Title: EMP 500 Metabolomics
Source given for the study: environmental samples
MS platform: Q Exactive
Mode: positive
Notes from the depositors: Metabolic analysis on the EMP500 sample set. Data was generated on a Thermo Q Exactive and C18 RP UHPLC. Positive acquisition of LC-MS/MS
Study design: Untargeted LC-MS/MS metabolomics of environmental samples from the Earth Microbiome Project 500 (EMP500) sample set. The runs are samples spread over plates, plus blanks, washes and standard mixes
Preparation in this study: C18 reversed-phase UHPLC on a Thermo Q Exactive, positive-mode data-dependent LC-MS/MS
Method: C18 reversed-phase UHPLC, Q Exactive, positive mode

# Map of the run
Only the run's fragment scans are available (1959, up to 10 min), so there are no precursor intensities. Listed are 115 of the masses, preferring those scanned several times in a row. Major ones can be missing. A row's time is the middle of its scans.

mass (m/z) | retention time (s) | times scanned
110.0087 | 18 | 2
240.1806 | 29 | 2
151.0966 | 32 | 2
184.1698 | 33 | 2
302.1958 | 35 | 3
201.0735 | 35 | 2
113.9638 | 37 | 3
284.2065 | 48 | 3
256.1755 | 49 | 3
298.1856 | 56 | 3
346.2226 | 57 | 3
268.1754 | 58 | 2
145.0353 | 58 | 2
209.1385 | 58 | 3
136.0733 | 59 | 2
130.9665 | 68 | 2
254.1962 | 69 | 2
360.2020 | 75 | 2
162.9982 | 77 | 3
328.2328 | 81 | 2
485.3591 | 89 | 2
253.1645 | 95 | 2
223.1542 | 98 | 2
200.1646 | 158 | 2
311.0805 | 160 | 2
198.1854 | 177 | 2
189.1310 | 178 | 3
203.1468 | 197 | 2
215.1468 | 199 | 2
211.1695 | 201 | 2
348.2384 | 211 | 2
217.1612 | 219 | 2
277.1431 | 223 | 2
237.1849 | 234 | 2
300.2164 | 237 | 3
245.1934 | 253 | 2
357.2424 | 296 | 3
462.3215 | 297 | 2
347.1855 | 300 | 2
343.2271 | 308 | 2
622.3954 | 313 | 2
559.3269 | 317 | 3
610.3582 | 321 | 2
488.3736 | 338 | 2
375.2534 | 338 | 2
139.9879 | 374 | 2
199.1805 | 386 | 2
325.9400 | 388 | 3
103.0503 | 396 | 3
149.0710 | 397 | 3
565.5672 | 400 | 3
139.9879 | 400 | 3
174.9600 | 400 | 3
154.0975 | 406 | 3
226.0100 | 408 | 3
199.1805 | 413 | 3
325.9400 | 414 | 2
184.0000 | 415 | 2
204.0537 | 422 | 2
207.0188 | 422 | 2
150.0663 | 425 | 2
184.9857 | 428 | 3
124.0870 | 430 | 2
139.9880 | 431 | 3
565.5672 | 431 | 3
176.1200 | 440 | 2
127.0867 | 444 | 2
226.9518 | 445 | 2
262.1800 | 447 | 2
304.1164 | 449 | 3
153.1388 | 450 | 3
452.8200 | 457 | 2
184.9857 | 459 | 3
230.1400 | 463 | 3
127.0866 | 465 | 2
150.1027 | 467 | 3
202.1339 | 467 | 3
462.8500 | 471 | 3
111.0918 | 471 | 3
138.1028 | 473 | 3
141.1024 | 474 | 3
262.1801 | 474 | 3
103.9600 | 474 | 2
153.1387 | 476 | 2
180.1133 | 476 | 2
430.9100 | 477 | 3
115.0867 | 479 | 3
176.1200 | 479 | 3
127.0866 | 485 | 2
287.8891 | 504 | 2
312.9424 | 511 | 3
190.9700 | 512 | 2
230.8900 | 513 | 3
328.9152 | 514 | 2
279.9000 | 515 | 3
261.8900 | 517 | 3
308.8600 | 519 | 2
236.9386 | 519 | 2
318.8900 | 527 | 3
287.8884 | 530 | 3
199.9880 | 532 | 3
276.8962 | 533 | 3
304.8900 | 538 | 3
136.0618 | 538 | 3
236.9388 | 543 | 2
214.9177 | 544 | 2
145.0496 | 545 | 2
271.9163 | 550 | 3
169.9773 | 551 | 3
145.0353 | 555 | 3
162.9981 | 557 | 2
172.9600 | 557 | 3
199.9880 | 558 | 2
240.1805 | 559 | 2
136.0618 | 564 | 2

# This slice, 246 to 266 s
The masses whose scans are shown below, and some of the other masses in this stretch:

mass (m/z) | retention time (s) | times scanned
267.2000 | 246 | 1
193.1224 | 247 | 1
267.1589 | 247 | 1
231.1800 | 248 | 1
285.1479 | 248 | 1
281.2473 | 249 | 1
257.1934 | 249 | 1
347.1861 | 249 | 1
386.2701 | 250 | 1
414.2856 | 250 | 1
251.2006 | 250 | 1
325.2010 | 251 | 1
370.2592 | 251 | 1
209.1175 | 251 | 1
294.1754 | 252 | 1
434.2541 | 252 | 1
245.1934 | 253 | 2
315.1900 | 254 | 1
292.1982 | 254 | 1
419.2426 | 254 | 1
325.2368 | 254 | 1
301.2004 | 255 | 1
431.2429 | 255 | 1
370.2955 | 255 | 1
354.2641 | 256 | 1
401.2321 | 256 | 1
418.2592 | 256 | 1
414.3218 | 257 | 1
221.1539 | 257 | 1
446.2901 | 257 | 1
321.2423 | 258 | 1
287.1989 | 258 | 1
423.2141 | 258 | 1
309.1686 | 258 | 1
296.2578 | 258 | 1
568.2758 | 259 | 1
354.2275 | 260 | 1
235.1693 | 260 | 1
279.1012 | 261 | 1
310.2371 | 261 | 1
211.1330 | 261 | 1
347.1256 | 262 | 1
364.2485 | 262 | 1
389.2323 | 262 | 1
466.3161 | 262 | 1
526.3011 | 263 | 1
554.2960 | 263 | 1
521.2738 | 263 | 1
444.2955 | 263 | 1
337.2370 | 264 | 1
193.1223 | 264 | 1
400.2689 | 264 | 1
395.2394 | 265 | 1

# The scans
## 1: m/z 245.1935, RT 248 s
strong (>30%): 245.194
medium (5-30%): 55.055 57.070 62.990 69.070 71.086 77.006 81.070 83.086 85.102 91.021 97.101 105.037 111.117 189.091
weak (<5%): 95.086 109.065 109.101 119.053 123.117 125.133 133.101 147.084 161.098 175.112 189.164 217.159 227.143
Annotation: C14H29OS+; most likely C14H28OS as [M+H]+. No structure assigned.
Assigned peaks:
  m/z 55.055 C4H7+
  m/z 57.070 C4H9+
  m/z 62.990 CH3OS+
  m/z 69.070 C5H9+
  m/z 71.086 C5H11+
  m/z 77.006 C2H5OS+
  m/z 81.070 C6H9+
  m/z 83.086 C6H11+
  m/z 85.102 C6H13+
  m/z 91.021 C3H7OS+
  m/z 95.086 C7H11+
  m/z 97.101 C7H13+
  m/z 105.037 C4H9OS+
  m/z 109.101 C8H13+
  m/z 111.117 C8H15+
  m/z 119.053 C5H11OS+
  m/z 123.117 C9H15+
  m/z 125.133 C9H17+
  m/z 147.084 C7H15OS+ (loss of C7H14)
  m/z 245.194 C14H29OS+ precursor

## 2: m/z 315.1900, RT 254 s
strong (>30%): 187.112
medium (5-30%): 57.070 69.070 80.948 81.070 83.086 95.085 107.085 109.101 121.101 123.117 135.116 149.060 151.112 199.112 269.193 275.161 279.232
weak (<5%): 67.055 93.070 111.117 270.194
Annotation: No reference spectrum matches. Formula: undetermined. Low-mass fragments fit 135.116 C10H15+, 123.117 C9H15+, 121.101 C9H13+, 109.101 C8H13+, 107.085 C8H11+, 95.085 C7H11+, 83.086 C6H11+, 81.070 C6H9+, 69.070 C5H9+, 57.070 C4H9+.

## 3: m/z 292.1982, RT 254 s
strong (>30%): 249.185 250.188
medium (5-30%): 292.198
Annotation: Best ion formula, uncertain: C18H27O3+. What was isolated is the M+1 isotope of that ion.

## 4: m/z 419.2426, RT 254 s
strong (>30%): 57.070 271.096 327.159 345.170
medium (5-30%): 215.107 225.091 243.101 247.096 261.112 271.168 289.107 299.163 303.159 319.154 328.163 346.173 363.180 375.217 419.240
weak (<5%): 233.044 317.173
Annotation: C24H35O6+; most likely C24H34O6 as [M+H]+. No structure assigned.
Assigned peaks:
  m/z 57.070 C4H9+
  m/z 215.107 C14H15O2+
  m/z 225.091 C15H13O2+
  m/z 233.044 C12H9O5+
  m/z 243.101 C15H15O3+
  m/z 247.096 C14H15O4+
  m/z 261.112 C15H17O4+
  m/z 271.168 C18H23O2+
  m/z 289.107 C16H17O5+
  m/z 299.163 C19H23O3+
  m/z 303.159 C18H23O4+
  m/z 319.154 C18H23O5+
  m/z 345.170 C20H25O5+ (loss of C4H10O)
  m/z 363.180 C20H27O6+ (loss of C4H8)
  m/z 375.217 C22H31O5+ (loss of C2H4O)
  m/z 419.240 C24H35O6+ precursor

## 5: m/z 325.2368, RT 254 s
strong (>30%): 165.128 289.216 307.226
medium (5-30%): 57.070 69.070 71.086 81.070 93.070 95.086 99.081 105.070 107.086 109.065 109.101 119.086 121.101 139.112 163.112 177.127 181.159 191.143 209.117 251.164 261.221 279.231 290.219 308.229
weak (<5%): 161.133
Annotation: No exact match. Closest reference: FA 18:2;O ([M+H]+ 297.2424), shifted by +27.9949 (+CO). Ion C19H33O4+, neutral C19H32O4. The link is tentative.
Assigned peaks:
  m/z 81.070 C6H9+
  m/z 93.070 C7H9+
  m/z 95.086 C7H11+
  m/z 99.081 C6H11O+
  m/z 105.070 C8H9+
  m/z 107.086 C8H11+
  m/z 109.065 C7H9O+
  m/z 109.101 C8H13+
  m/z 119.086 C9H11+
  m/z 121.101 C9H13+
  m/z 139.112 C9H15O+
  m/z 161.133 C12H17+
  m/z 163.112 C11H15O+
  m/z 165.128 C11H17O+
  m/z 177.127 C12H17O+
  m/z 181.159 C12H21O+
  m/z 191.143 C13H19O+
  m/z 251.164 C15H23O3+ (loss of C4H10O)
  m/z 261.221 C18H29O+ (loss of CH2O2 + H2O)
  m/z 279.231 C18H31O2+ (loss of CH2O2)
  m/z 289.216 C19H29O2+ (loss of 2 H2O)
  m/z 307.226 C19H31O3+ (loss of H2O)

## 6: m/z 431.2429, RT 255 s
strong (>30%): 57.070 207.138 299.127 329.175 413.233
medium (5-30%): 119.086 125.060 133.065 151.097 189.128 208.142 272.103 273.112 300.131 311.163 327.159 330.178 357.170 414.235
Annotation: The ion is C25H35O6+.
Assigned peaks:
  m/z 57.070 C4H9+
  m/z 119.086 C9H11+
  m/z 125.060 C7H9O2+
  m/z 133.065 C9H9O+
  m/z 151.097 C6H15O4+
  m/z 189.128 C13H17O+
  m/z 207.138 C13H19O2+
  m/z 273.112 C16H17O4+
  m/z 299.127 C18H19O4+
  m/z 311.163 C20H23O3+
  m/z 327.159 C20H23O4+
  m/z 329.175 C20H25O4+
  m/z 357.170 C21H25O5+ (loss of C4H10O)
  m/z 413.233 C25H33O5+ (loss of H2O)

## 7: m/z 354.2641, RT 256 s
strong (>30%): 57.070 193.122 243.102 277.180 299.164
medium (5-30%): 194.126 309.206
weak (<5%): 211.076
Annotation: C20H36NO4+; most likely C20H32O4 as [M+NH4]+. No structure assigned.
Assigned peaks:
  m/z 57.070 C4H9+
  m/z 193.122 C12H17O2+
  m/z 277.180 C17H25O3+
  m/z 309.206 C18H29O4+ (loss of C2H7N)

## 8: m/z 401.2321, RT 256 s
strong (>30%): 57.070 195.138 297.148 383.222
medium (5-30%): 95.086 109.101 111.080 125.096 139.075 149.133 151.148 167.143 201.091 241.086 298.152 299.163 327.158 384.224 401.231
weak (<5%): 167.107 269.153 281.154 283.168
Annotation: The ion is C24H33O5+.
Assigned peaks:
  m/z 57.070 C4H9+
  m/z 95.086 C7H11+
  m/z 109.101 C8H13+
  m/z 111.080 C7H11O+
  m/z 125.096 C8H13O+
  m/z 139.075 C8H11O2+
  m/z 149.133 C11H17+
  m/z 151.148 C11H19+
  m/z 167.107 C10H15O2+
  m/z 167.143 C11H19O+
  m/z 195.138 C12H19O2+
  m/z 201.091 C13H13O2+
  m/z 241.086 C15H13O3+
  m/z 269.153 C18H21O2+
  m/z 281.154 C19H21O2+
  m/z 283.168 C19H23O2+
  m/z 297.148 C19H21O3+
  m/z 299.163 C19H23O3+
  m/z 327.158 C20H23O4+ (loss of C4H10O)
  m/z 383.222 C24H31O4+ (loss of H2O)
  m/z 401.231 C24H33O5+ precursor

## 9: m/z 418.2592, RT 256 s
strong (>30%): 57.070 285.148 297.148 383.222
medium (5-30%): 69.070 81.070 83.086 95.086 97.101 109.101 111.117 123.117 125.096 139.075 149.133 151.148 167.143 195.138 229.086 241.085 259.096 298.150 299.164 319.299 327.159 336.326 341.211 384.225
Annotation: C24H36NO5+; most likely C24H32O5 as [M+NH4]+. No structure assigned.
Assigned peaks:
  m/z 57.070 C4H9+
  m/z 69.070 C5H9+
  m/z 81.070 C6H9+
  m/z 83.086 C6H11+
  m/z 95.086 C7H11+
  m/z 97.101 C7H13+
  m/z 109.101 C8H13+
  m/z 111.117 C8H15+
  m/z 123.117 C9H15+
  m/z 125.096 C8H13O+
  m/z 139.075 C8H11O2+
  m/z 149.133 C11H17+
  m/z 151.148 C11H19+
  m/z 167.143 C11H19O+
  m/z 195.138 C12H19O2+
  m/z 229.086 C14H13O3+
  m/z 259.096 C15H15O4+
  m/z 285.148 C18H21O3+
  m/z 299.164 C19H23O3+
  m/z 341.211 C22H29O3+ (loss of C2H7NO2)
  m/z 383.222 C24H31O4+ (loss of H2O + NH3)

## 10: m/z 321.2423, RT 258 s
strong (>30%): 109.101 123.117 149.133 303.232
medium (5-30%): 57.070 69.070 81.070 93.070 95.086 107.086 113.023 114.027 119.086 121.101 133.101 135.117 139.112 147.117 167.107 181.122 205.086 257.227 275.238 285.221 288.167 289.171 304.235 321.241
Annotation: The ion is C20H33O3+.
Assigned peaks:
  m/z 57.070 C4H9+
  m/z 69.070 C5H9+
  m/z 81.070 C6H9+
  m/z 93.070 C7H9+
  m/z 95.086 C7H11+
  m/z 107.086 C8H11+
  m/z 109.101 C8H13+
  m/z 113.023 C5H5O3+
  m/z 119.086 C9H11+
  m/z 121.101 C9H13+
  m/z 123.117 C9H15+
  m/z 133.101 C10H13+
  m/z 135.117 C10H15+
  m/z 139.112 C9H15O+
  m/z 147.117 C11H15+
  m/z 149.133 C11H17+
  m/z 167.107 C10H15O2+
  m/z 181.122 C11H17O2+
  m/z 257.227 C19H29+ (loss of CH2O2 + H2O)
  m/z 275.238 C19H31O+ (loss of CH2O2)
  m/z 285.221 C20H29O+ (loss of 2 H2O)
  m/z 303.232 C20H31O2+ (loss of H2O)
  m/z 321.241 C20H33O3+ precursor

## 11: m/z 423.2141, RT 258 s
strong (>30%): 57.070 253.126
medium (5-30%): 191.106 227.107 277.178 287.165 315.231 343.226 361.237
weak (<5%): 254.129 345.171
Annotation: Comes out with scan 9, and the two masses fit one molecule, C24H32O5, as [M+NH4]+ there and [M+Na]+ here. So this ion is probably C24H32NaO5+.

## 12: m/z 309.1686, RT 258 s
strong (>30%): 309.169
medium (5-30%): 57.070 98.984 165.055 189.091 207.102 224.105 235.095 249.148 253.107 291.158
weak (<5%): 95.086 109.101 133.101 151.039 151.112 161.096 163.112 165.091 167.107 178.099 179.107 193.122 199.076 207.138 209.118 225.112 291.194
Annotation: The ion is C17H25O5+. May be an in-source fragment.
Assigned peaks:
  m/z 57.070 C4H9+
  m/z 95.086 C7H11+
  m/z 109.101 C8H13+
  m/z 133.101 C10H13+
  m/z 151.039 C8H7O3+
  m/z 151.112 C10H15O+
  m/z 161.096 C11H13O+
  m/z 163.112 C11H15O+
  m/z 165.055 C9H9O3+
  m/z 165.091 C10H13O2+
  m/z 167.107 C10H15O2+
  m/z 179.107 C11H15O2+
  m/z 189.091 C12H13O2+
  m/z 193.122 C12H17O2+
  m/z 207.102 C12H15O3+
  m/z 207.138 C13H19O2+
  m/z 209.118 C12H17O3+
  m/z 224.105 C12H16O4+•
  m/z 225.112 C12H17O4+ (loss of C5H8O)
  m/z 249.148 C15H21O3+ (loss of C2H4O2)
  m/z 253.107 C13H17O5+ (loss of C4H8)
  m/z 291.158 C17H23O4+ (loss of H2O)
  m/z 309.169 C17H25O5+ precursor

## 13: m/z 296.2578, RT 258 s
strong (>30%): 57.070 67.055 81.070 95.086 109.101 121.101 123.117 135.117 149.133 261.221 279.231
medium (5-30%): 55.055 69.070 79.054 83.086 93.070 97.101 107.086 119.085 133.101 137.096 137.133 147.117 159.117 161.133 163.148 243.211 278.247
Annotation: The ion is C18H34NO2+.
Assigned peaks:
  m/z 55.055 C4H7+
  m/z 57.070 C4H9+
  m/z 67.055 C5H7+
  m/z 69.070 C5H9+
  m/z 79.054 C6H7+
  m/z 81.070 C6H9+
  m/z 83.086 C6H11+
  m/z 93.070 C7H9+
  m/z 95.086 C7H11+
  m/z 97.101 C7H13+
  m/z 107.086 C8H11+
  m/z 109.101 C8H13+
  m/z 119.085 C9H11+
  m/z 121.101 C9H13+
  m/z 123.117 C9H15+
  m/z 133.101 C10H13+
  m/z 135.117 C10H15+
  m/z 137.096 C9H13O+
  m/z 137.133 C10H17+
  m/z 147.117 C11H15+
  m/z 149.133 C11H17+
  m/z 159.117 C12H15+
  m/z 161.133 C12H17+
  m/z 163.148 C12H19+
  m/z 243.211 C18H27+ (loss of 2 H2O + NH3)
  m/z 261.221 C18H29O+ (loss of H2O + NH3)
  m/z 278.247 C18H32NO+ (loss of H2O)
  m/z 279.231 C18H31O2+ (loss of NH3)

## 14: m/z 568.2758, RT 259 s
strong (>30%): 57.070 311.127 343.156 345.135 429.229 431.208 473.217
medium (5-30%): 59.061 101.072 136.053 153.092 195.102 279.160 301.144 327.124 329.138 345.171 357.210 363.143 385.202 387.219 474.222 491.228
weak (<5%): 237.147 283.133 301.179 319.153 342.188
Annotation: C28H42NO11+; most likely C28H38O11 as [M+NH4]+. No structure assigned.
Assigned peaks:
  m/z 57.070 C4H9+
  m/z 153.092 C9H13O2+
  m/z 195.102 C11H15O3+
  m/z 279.160 C16H23O4+
  m/z 283.133 C18H19O3+
  m/z 301.144 C18H21O4+
  m/z 301.179 C19H25O3+
  m/z 311.127 C19H19O4+
  m/z 319.153 C18H23O5+
  m/z 329.138 C19H21O5+
  m/z 343.156 C20H23O5+
  m/z 345.135 C19H21O6+
  m/z 345.171 C20H25O5+
  m/z 363.143 C19H23O7+
  m/z 385.202 C23H29O5+
  m/z 387.219 C23H31O5+
  m/z 429.229 C25H33O6+
  m/z 431.208 C24H31O7+
  m/z 473.217 C26H33O8+
  m/z 491.228 C26H35O9+ (loss of C2H7NO2)

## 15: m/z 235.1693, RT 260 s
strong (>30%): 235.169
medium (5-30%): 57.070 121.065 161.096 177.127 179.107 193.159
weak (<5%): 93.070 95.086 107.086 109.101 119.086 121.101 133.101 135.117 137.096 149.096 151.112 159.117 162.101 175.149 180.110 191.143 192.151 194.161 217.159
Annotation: The ion is C15H23O2+.
Assigned peaks:
  m/z 57.070 C4H9+
  m/z 93.070 C7H9+
  m/z 95.086 C7H11+
  m/z 107.086 C8H11+
  m/z 109.101 C8H13+
  m/z 119.086 C9H11+
  m/z 121.065 C8H9O+
  m/z 121.101 C9H13+
  m/z 133.101 C10H13+
  m/z 135.117 C10H15+
  m/z 137.096 C9H13O+ (loss of C6H10O)
  m/z 149.096 C10H13O+ (loss of C5H10O)
  m/z 151.112 C10H15O+ (loss of C5H8O)
  m/z 159.117 C12H15+ (loss of C3H8O2)
  m/z 161.096 C11H13O+ (loss of C4H10O)
  m/z 175.149 C13H19+ (loss of C2H4O2)
  m/z 177.127 C12H17O+ (loss of C3H6O)
  m/z 179.107 C11H15O2+ (loss of C4H8)
  m/z 191.143 C13H19O+ (loss of C2H4O)
  m/z 192.151 C13H20O+•
  m/z 193.159 C13H21O+ (loss of C2H2O)
  m/z 217.159 C15H21O+ (loss of H2O)
  m/z 235.169 C15H23O2+ precursor

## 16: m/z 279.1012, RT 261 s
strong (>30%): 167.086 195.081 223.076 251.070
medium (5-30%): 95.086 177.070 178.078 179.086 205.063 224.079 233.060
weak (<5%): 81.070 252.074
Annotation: C18H15O3+; most likely C18H14O3 as [M+H]+. No structure assigned.
Chance of each structure for C18H14O3 [M+H]+:
  2-ethoxy-3-phenylnaphthalene-1,4-dione, CCOC1=C(c2ccccc2)C(=O)c2ccccc2C1=O 0.34
  2-ethoxy-6-phenylnaphthalene-1,4-dione, CCOC1=CC(=O)c2cc(-c3ccccc3)ccc2C1=O 0.12
  2-(4-ethoxyphenyl)naphthalene-1,4-dione, CCOc1ccc(C2=CC(=O)c3ccccc3C2=O)cc1 0.05
  2-ethoxy-5-phenylnaphthalene-1,4-dione, CCOC1=CC(=O)c2c(cccc2-c2ccccc2)C1=O 0.03
  none of these 0.46
Assigned peaks:
  m/z 81.070 C6H9+
  m/z 167.086 C13H11+
  m/z 177.070 C14H9+
  m/z 179.086 C14H11+
  m/z 195.081 C14H11O+ (loss of C4H4O2)
  m/z 223.076 C15H11O2+ (loss of C3H4O)
  m/z 233.060 C16H9O2+ (loss of C2H6O)
  m/z 251.070 C16H11O3+ (loss of C2H4)

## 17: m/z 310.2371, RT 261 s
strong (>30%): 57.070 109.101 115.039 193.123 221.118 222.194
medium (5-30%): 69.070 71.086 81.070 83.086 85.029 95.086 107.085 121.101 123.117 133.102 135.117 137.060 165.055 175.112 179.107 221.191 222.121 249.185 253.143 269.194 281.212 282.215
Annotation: The ion is C18H32NO3+.
Assigned peaks:
  m/z 57.070 C4H9+
  m/z 69.070 C5H9+
  m/z 71.086 C5H11+
  m/z 81.070 C6H9+
  m/z 83.086 C6H11+
  m/z 85.029 C4H5O2+
  m/z 95.086 C7H11+
  m/z 107.085 C8H11+
  m/z 109.101 C8H13+
  m/z 115.039 C5H7O3+
  m/z 121.101 C9H13+
  m/z 123.117 C9H15+
  m/z 133.102 C10H13+
  m/z 135.117 C10H15+
  m/z 137.060 C8H9O2+
  m/z 165.055 C9H9O3+
  m/z 179.107 C11H15O2+
  m/z 193.123 C12H17O2+
  m/z 221.191 C15H25O+ (loss of C3H7NO2)
  m/z 249.185 C16H25O2+ (loss of C2H7NO)
  m/z 281.212 C17H29O3+ (loss of CH3N)

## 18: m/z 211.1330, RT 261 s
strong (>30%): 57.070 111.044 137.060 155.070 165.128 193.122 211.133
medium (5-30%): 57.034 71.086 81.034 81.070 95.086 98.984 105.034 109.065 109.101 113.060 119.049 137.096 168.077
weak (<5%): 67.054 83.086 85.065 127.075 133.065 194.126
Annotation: The ion is C12H19O3+.
Assigned peaks:
  m/z 57.034 C3H5O+
  m/z 57.070 C4H9+
  m/z 67.054 C5H7+
  m/z 71.086 C5H11+
  m/z 81.034 C5H5O+
  m/z 81.070 C6H9+
  m/z 83.086 C6H11+
  m/z 85.065 C5H9O+
  m/z 95.086 C7H11+
  m/z 105.034 C7H5O+
  m/z 109.065 C7H9O+
  m/z 109.101 C8H13+
  m/z 111.044 C6H7O2+
  m/z 113.060 C6H9O2+ (loss of C6H10O)
  m/z 127.075 C7H11O2+ (loss of C5H8O)
  m/z 133.065 C9H9O+
  m/z 137.060 C8H9O2+ (loss of C4H10O)
  m/z 137.096 C9H13O+ (loss of C3H6O2)
  m/z 155.070 C8H11O3+ (loss of C4H8)
  m/z 165.128 C11H17O+ (loss of CH2O2)
  m/z 193.122 C12H17O2+ (loss of H2O)
  m/z 211.133 C12H19O3+ precursor

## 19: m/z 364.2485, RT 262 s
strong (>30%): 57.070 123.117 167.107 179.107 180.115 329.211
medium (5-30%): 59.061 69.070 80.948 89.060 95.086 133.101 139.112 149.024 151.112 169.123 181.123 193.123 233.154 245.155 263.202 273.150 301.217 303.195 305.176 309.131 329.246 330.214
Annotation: C21H34NO4+; most likely C21H30O4 as [M+NH4]+. No structure assigned.
Assigned peaks:
  m/z 57.070 C4H9+
  m/z 69.070 C5H9+
  m/z 95.086 C7H11+
  m/z 123.117 C9H15+
  m/z 133.101 C10H13+
  m/z 139.112 C9H15O+
  m/z 149.024 C8H5O3+
  m/z 151.112 C10H15O+
  m/z 167.107 C10H15O2+
  m/z 169.123 C10H17O2+
  m/z 179.107 C11H15O2+
  m/z 180.115 C11H16O2+•
  m/z 181.123 C11H17O2+
  m/z 193.123 C12H17O2+
  m/z 233.154 C15H21O2+
  m/z 245.155 C16H21O2+
  m/z 301.217 C20H29O2+ (loss of CH5NO2)
  m/z 303.195 C19H27O3+ (loss of C2H7NO)
  m/z 305.176 C18H25O4+ (loss of C3H9N)
  m/z 329.211 C21H29O3+ (loss of H2O + NH3)

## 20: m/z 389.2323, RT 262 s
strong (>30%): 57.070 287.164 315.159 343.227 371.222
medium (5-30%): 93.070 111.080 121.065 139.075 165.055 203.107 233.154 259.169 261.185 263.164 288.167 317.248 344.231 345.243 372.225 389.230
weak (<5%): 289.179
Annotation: The ion is C23H33O5+.
Assigned peaks:
  m/z 57.070 C4H9+
  m/z 93.070 C7H9+
  m/z 111.080 C7H11O+
  m/z 121.065 C8H9O+
  m/z 139.075 C8H11O2+
  m/z 165.055 C9H9O3+
  m/z 203.107 C13H15O2+
  m/z 233.154 C15H21O2+
  m/z 259.169 C17H23O2+
  m/z 261.185 C17H25O2+
  m/z 263.164 C16H23O3+
  m/z 287.164 C18H23O3+
  m/z 289.179 C18H25O3+
  m/z 315.159 C19H23O4+ (loss of C4H10O)
  m/z 317.248 C21H33O2+ (loss of C2O3)
  m/z 343.227 C22H31O3+ (loss of CH2O2)
  m/z 345.243 C22H33O3+ (loss of CO2)
  m/z 371.222 C23H31O4+ (loss of H2O)
  m/z 389.230 C23H33O5+ precursor

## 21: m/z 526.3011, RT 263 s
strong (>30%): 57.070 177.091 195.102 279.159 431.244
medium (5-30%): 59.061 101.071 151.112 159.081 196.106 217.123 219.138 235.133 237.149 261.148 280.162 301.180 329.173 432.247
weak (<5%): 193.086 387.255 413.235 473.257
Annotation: C27H44NO9+; most likely C27H40O9 as [M+NH4]+. No structure assigned.
Assigned peaks:
  m/z 57.070 C4H9+
  m/z 151.112 C10H15O+
  m/z 159.081 C11H11O+
  m/z 177.091 C11H13O2+
  m/z 193.086 C11H13O3+
  m/z 195.102 C11H15O3+
  m/z 217.123 C14H17O2+
  m/z 219.138 C14H19O2+
  m/z 235.133 C14H19O3+
  m/z 237.149 C14H21O3+
  m/z 261.148 C16H21O3+
  m/z 279.159 C16H23O4+
  m/z 301.180 C19H25O3+
  m/z 387.255 C24H35O4+
  m/z 413.235 C25H33O5+
  m/z 431.244 C25H35O6+

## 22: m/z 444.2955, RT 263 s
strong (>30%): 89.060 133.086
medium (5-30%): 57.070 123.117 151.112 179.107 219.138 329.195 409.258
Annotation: The ion is C23H42NO7+.
Assigned peaks:
  m/z 57.070 C4H9+
  m/z 89.060 C4H9O2+
  m/z 123.117 C9H15+
  m/z 133.086 C6H13O3+
  m/z 151.112 C10H15O+
  m/z 179.107 C11H15O2+
  m/z 219.138 C14H19O2+
  m/z 329.195 C17H29O6+
  m/z 409.258 C23H37O6+ (loss of H2O + NH3)

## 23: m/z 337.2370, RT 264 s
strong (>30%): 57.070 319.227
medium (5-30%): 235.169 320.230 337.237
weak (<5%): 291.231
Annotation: C20H33O4+; most likely C20H32O4 as [M+H]+. No structure assigned.
Assigned peaks:
  m/z 57.070 C4H9+
  m/z 235.169 C15H23O2+
  m/z 291.231 C19H31O2+ (loss of CH2O2)
  m/z 319.227 C20H31O3+ (loss of H2O)
  m/z 337.237 C20H33O4+ precursor

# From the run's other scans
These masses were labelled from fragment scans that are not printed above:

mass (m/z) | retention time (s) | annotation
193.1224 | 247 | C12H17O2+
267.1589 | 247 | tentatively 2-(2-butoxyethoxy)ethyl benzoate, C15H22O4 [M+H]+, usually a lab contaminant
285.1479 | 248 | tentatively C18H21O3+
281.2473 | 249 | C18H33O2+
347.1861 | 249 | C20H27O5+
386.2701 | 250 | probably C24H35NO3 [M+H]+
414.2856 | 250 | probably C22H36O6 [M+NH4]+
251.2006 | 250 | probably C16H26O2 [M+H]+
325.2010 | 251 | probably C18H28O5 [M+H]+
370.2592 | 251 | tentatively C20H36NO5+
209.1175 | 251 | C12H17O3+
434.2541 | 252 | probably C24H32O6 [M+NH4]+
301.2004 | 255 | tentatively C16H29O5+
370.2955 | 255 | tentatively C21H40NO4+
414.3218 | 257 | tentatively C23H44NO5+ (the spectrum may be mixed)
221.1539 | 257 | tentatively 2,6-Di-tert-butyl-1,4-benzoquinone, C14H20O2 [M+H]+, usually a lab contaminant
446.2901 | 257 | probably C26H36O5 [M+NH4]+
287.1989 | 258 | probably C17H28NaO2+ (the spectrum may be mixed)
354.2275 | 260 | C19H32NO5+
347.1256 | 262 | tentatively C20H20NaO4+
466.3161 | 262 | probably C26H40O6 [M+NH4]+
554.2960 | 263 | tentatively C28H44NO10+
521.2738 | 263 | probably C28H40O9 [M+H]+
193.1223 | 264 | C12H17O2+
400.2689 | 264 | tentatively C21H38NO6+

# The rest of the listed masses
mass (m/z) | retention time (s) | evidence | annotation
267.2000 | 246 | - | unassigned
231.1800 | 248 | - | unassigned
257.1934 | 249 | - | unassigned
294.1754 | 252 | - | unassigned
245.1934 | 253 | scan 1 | probably C14H28OS [M+H]+
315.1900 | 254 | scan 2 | unassigned
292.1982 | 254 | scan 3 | perhaps an isotope peak of C18H27O3+
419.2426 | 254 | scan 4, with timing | probably C24H34O6 [M+H]+, though it may just be [M+Na]+ of the molecule that gives 414.2856 (C22H36O6)
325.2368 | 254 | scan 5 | probably C19H32O4 [M+H]+
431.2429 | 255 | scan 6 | C25H35O6+
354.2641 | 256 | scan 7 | probably C20H32O4 [M+NH4]+
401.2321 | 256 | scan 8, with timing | probably [M+H]+ of the molecule that gives 418.2592 (C24H32O5)
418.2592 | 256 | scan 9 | probably C24H32O5 [M+NH4]+
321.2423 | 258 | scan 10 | C20H33O3+
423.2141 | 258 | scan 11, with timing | probably [M+Na]+ of the molecule that gives 418.2592 (C24H32O5)
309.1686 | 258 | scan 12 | probably C17H25O5+
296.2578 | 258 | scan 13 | C18H34NO2+
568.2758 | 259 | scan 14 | probably C28H38O11 [M+NH4]+
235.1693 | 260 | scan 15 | C15H23O2+
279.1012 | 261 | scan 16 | probably C18H14O3 [M+H]+
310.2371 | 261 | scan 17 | C18H32NO3+
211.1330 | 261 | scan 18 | C12H19O3+
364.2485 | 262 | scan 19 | probably C21H30O4 [M+NH4]+
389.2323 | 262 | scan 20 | C23H33O5+
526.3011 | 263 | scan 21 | probably C27H40O9 [M+NH4]+
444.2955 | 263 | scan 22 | C23H42NO7+
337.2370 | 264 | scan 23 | probably C20H32O4 [M+H]+
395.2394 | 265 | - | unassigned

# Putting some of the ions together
- At 256 s, 3 masses probably come from one molecule, C24H32O5: 418.2592 [M+NH4]+, 401.2321 [M+H]+ and 423.2141 [M+Na]+.